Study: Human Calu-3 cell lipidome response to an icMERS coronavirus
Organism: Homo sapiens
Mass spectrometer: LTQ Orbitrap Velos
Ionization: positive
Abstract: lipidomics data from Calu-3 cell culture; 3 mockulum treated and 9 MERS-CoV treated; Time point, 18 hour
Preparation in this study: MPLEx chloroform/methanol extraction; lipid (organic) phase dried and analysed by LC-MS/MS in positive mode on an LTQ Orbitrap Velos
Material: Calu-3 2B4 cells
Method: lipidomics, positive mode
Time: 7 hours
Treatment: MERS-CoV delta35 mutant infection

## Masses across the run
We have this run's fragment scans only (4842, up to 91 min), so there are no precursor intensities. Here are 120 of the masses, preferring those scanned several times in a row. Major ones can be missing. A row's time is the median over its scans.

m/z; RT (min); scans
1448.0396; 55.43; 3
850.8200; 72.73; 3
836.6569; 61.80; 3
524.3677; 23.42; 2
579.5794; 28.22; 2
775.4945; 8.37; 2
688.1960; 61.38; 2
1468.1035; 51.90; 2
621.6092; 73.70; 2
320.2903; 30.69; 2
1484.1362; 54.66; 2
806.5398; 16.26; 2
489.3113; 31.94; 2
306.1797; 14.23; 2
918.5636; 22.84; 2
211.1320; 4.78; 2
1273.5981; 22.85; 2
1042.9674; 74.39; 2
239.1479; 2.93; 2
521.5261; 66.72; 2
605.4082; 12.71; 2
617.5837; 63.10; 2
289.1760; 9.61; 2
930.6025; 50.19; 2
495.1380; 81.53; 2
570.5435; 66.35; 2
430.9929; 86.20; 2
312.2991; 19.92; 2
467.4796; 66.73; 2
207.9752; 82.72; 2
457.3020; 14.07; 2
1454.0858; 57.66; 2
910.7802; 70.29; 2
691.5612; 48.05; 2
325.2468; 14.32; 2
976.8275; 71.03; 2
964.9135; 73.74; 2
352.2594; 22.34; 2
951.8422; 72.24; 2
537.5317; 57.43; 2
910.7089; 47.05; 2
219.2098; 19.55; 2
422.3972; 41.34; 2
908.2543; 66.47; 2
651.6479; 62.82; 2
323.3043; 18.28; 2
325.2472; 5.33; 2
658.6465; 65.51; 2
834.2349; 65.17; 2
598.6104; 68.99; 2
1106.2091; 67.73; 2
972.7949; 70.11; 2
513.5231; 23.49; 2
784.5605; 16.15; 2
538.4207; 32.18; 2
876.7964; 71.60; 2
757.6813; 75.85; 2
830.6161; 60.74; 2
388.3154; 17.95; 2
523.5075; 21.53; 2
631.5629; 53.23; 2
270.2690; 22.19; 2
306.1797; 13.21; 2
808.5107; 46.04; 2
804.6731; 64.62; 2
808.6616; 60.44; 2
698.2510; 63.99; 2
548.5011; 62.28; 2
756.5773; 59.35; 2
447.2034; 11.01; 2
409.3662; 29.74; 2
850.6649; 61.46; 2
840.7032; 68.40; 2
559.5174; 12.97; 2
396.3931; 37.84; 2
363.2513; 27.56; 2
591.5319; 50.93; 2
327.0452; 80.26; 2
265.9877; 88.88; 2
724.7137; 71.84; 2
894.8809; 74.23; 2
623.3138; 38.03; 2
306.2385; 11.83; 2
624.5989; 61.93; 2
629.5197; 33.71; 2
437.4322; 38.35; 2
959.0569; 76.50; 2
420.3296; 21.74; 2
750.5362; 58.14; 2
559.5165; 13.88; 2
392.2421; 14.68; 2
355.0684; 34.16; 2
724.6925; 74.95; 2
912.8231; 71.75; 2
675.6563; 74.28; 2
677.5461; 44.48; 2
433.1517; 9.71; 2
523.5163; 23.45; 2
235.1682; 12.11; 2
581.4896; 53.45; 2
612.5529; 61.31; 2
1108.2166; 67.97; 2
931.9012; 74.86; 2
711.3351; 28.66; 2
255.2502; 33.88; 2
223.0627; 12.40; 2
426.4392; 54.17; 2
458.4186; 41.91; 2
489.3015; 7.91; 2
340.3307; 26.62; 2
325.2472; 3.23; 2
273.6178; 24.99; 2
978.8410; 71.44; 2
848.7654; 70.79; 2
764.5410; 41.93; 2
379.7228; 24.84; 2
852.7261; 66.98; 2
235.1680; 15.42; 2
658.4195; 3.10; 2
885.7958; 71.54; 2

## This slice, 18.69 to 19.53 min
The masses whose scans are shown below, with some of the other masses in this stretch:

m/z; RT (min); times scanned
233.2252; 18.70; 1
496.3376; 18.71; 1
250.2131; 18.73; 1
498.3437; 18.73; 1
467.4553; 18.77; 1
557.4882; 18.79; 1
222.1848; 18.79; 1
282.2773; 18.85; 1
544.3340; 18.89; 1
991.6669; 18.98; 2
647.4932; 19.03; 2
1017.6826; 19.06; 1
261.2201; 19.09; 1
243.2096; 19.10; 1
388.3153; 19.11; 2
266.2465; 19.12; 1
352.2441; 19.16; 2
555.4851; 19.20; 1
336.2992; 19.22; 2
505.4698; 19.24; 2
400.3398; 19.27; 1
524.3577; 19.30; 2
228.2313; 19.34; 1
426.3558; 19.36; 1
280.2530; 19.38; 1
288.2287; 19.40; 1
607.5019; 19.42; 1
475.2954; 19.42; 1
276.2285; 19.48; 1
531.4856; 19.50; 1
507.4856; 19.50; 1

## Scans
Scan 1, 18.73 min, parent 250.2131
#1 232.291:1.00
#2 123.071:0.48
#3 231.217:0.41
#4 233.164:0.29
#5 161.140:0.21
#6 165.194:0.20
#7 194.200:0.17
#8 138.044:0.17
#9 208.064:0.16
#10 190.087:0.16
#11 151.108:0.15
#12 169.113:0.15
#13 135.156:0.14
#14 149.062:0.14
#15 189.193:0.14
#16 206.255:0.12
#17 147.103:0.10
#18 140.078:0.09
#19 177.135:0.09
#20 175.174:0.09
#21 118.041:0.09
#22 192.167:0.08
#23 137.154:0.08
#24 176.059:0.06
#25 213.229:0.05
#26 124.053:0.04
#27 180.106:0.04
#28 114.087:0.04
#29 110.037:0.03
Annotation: Fragments with one fitting formula: 151.108 C5H15N2O3+. No confident formula. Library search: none.

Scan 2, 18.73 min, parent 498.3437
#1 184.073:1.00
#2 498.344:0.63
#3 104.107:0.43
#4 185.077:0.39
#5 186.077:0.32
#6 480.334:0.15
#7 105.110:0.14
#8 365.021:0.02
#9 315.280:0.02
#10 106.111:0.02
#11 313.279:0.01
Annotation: Precursor loses H2O to 480.334. The ion is C24H51NO7P+. The selected precursor is its M+2 isotope peak.

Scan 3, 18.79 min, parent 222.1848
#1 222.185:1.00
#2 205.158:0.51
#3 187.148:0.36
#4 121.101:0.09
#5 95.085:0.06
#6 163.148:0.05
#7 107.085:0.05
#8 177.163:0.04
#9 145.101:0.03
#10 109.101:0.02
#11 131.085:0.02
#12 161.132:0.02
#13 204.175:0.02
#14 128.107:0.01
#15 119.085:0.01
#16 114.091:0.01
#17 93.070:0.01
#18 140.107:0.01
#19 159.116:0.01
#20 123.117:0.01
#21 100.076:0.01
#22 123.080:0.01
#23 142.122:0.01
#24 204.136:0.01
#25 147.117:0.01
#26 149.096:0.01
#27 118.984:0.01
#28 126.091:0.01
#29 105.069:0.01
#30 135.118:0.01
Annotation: The ion is C14H24NO+.

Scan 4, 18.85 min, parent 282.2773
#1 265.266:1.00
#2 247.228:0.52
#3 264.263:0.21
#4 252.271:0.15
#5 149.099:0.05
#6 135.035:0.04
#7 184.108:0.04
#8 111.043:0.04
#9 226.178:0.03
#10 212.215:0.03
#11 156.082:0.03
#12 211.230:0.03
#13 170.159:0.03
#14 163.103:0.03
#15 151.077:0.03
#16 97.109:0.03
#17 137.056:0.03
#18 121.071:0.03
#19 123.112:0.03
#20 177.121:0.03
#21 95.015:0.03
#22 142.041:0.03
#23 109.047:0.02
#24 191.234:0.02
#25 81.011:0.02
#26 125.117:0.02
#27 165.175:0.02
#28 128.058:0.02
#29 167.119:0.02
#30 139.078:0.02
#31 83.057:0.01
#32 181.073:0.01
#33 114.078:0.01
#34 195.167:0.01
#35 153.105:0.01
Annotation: Best ion formula, uncertain: C18H36NO+. Much of the strong signal is not assigned to this ion.

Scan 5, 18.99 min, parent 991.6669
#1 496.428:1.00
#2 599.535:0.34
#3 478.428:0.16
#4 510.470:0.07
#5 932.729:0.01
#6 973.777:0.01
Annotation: The ion is C48H101N2O14P2+. A better scan would help confirm this.

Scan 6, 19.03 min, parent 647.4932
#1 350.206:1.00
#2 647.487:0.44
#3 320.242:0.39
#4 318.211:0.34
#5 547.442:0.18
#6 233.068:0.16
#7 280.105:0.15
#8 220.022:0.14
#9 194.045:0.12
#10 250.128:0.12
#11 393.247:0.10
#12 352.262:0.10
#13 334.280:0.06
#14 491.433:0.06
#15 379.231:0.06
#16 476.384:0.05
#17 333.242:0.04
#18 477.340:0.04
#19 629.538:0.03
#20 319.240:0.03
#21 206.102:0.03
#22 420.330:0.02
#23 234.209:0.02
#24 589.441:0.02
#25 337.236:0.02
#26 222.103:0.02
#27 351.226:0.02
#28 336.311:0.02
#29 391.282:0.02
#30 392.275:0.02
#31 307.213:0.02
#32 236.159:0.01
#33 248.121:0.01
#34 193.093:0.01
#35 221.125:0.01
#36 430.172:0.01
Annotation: Likely formula C36H68N2O6 ([M+Na]+, ion C36H68N2NaO6+). A better scan would help confirm this.

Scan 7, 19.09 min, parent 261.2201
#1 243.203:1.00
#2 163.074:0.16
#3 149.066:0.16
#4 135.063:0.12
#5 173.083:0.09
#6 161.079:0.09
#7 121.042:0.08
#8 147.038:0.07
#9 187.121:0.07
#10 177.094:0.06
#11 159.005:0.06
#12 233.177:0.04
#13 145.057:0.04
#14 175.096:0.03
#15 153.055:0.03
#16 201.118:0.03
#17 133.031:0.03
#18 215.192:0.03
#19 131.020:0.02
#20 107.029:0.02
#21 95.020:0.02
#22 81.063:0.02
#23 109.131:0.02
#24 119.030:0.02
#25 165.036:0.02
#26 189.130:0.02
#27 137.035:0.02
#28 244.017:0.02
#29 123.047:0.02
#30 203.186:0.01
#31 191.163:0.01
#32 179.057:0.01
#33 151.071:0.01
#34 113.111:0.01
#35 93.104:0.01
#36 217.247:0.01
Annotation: The ion is C18H29O+. A better scan would help confirm this. Much of the strong signal is not assigned to this ion.

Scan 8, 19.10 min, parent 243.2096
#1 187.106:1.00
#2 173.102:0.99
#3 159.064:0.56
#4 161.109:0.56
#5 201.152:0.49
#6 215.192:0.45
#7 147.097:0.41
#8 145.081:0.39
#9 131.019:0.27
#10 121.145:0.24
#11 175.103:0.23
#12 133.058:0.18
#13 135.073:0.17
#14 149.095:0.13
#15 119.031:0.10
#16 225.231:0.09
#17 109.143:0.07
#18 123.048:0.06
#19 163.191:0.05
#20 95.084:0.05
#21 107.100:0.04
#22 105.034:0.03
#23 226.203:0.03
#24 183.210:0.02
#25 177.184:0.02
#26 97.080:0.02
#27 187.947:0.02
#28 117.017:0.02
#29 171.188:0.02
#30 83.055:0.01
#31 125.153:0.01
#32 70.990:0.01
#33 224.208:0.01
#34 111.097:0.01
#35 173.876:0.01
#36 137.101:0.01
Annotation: The ion is C18H27+. A better scan would help confirm this. Much of the strong signal is not assigned to this ion.

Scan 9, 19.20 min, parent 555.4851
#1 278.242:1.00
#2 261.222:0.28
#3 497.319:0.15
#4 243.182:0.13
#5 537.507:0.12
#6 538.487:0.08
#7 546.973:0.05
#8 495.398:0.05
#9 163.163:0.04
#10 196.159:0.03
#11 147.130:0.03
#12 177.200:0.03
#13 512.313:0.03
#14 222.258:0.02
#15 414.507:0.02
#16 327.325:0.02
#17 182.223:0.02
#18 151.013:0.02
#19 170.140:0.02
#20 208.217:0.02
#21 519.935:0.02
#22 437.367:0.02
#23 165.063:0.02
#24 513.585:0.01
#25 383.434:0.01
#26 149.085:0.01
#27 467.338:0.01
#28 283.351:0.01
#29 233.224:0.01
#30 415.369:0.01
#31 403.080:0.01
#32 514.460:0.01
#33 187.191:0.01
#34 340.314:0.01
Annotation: Best ion formula, uncertain: C36H63N2O2+. This ion alone may not settle the call. Much of the strong signal is not assigned to this ion.

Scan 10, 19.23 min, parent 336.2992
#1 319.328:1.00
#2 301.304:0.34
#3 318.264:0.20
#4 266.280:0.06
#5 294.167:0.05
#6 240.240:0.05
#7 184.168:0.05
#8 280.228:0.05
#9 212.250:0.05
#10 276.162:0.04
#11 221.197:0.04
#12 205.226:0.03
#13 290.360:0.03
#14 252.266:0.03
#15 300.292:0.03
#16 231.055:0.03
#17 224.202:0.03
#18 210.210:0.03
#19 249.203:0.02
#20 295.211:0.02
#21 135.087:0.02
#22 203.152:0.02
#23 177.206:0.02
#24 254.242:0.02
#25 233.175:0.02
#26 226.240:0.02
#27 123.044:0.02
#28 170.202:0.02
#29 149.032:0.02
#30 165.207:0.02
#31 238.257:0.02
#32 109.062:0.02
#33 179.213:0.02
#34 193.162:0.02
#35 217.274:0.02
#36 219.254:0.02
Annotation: Best ion formula, uncertain: C20H38N3O+. A better scan would help confirm this. Much of the strong signal is not assigned to this ion.

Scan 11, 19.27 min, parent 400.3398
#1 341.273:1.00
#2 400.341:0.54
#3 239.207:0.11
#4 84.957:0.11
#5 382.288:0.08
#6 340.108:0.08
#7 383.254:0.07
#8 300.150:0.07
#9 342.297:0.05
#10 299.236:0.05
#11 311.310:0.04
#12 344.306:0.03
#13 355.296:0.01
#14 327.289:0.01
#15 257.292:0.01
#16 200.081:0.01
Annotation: The ion is C23H46NO4+. Much of the strong signal is not assigned to this ion.

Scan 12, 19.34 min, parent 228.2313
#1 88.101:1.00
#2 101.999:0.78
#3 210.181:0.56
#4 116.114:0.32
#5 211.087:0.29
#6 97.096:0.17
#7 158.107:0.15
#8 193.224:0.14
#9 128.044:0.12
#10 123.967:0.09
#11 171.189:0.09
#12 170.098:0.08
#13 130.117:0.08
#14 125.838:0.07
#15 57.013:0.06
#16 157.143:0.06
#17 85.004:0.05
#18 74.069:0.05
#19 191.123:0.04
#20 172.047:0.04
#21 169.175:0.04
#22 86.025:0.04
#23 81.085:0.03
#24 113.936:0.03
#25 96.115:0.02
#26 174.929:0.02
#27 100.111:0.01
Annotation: Best ion formula, uncertain: C14H30NO+. A better scan would help confirm this. Much of the strong signal is not assigned to this ion.

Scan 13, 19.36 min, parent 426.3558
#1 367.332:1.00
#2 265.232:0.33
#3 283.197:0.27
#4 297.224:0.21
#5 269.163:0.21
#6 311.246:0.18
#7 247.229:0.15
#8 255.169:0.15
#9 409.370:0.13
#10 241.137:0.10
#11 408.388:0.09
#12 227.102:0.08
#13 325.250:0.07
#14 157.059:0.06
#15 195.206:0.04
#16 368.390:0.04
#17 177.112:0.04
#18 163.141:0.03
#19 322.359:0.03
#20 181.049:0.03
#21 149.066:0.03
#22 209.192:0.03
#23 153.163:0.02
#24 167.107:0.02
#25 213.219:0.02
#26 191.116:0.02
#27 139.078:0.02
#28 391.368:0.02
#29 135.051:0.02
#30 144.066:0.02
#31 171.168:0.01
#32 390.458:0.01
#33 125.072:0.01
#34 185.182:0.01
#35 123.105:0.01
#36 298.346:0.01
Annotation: Best ion formula, uncertain: C25H48NO4+. A better scan would help confirm this.

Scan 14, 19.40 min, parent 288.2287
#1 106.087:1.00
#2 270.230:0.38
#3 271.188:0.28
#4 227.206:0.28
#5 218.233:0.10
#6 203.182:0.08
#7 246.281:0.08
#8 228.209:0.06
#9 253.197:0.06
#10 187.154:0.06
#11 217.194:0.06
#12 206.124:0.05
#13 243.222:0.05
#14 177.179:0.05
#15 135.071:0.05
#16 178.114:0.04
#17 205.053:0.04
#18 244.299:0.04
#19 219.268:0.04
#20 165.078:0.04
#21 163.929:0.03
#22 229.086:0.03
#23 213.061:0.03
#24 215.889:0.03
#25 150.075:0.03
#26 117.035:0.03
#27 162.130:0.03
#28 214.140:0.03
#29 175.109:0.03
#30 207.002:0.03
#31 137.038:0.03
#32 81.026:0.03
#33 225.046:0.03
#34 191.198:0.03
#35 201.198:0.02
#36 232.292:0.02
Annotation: Best ion formula, uncertain: C17H31NNaO+. This ion alone may not settle the call. Much of the strong signal is not assigned to this ion.

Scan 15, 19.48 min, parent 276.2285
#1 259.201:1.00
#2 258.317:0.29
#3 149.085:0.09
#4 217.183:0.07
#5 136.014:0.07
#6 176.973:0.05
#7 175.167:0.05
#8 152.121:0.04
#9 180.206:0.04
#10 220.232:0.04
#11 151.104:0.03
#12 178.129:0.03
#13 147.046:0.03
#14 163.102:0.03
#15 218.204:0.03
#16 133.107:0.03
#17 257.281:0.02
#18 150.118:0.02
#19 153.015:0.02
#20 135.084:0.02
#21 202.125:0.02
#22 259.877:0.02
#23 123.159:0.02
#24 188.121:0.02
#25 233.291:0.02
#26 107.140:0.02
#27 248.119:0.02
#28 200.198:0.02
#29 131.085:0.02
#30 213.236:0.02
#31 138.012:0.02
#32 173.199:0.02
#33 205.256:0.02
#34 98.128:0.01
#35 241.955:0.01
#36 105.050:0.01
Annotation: The ion is C16H31NNaO+. This ion alone may not settle the call.

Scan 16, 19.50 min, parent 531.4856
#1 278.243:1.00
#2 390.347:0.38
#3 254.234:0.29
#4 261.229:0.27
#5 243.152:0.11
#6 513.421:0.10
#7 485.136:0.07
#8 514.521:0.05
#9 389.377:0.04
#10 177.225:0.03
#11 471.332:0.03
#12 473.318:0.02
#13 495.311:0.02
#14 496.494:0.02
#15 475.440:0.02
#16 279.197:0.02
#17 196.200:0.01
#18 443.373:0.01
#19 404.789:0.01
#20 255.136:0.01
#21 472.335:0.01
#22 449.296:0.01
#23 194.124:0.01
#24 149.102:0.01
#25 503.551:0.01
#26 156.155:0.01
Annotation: Best ion formula, uncertain: C34H63N2O2+. A better scan would help confirm this. Much of the strong signal is not assigned to this ion.

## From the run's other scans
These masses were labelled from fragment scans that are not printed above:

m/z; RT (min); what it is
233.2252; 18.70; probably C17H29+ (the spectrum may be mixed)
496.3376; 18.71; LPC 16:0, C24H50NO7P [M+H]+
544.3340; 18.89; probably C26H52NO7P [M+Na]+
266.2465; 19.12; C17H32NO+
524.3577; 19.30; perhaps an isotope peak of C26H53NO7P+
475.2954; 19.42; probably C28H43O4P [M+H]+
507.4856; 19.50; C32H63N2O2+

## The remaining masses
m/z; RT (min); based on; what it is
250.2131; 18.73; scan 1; no label
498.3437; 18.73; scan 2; perhaps an isotope peak of C24H51NO7P+
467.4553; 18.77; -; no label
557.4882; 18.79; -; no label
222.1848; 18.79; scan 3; C14H24NO+
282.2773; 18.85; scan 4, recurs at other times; tentatively C18H36NO+ (the spectrum may be mixed) (perhaps background, or a peak's tail)
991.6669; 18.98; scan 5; probably C48H101N2O14P2+
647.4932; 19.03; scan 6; probably C36H68N2O6 [M+Na]+
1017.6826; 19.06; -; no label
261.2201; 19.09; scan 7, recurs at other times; probably C18H29O+ (the spectrum may be mixed) (perhaps background, or a peak's tail)
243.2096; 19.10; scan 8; probably C18H27+ (the spectrum may be mixed)
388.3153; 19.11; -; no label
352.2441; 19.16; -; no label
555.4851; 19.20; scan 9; tentatively C36H63N2O2+ (the spectrum may be mixed)
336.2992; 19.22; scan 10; tentatively C20H38N3O+ (the spectrum may be mixed)
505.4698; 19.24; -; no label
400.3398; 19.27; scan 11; probably C23H46NO4+ (the spectrum may be mixed)
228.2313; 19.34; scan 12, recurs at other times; tentatively C14H30NO+ (the spectrum may be mixed) (perhaps background, or a peak's tail)
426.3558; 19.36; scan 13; tentatively C25H48NO4+
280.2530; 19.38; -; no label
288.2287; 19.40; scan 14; tentatively C17H31NNaO+ (the spectrum may be mixed)
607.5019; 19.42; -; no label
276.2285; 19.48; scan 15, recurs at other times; probably C16H31NNaO+ (perhaps background, or a peak's tail)
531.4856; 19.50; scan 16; tentatively C34H63N2O2+ (the spectrum may be mixed)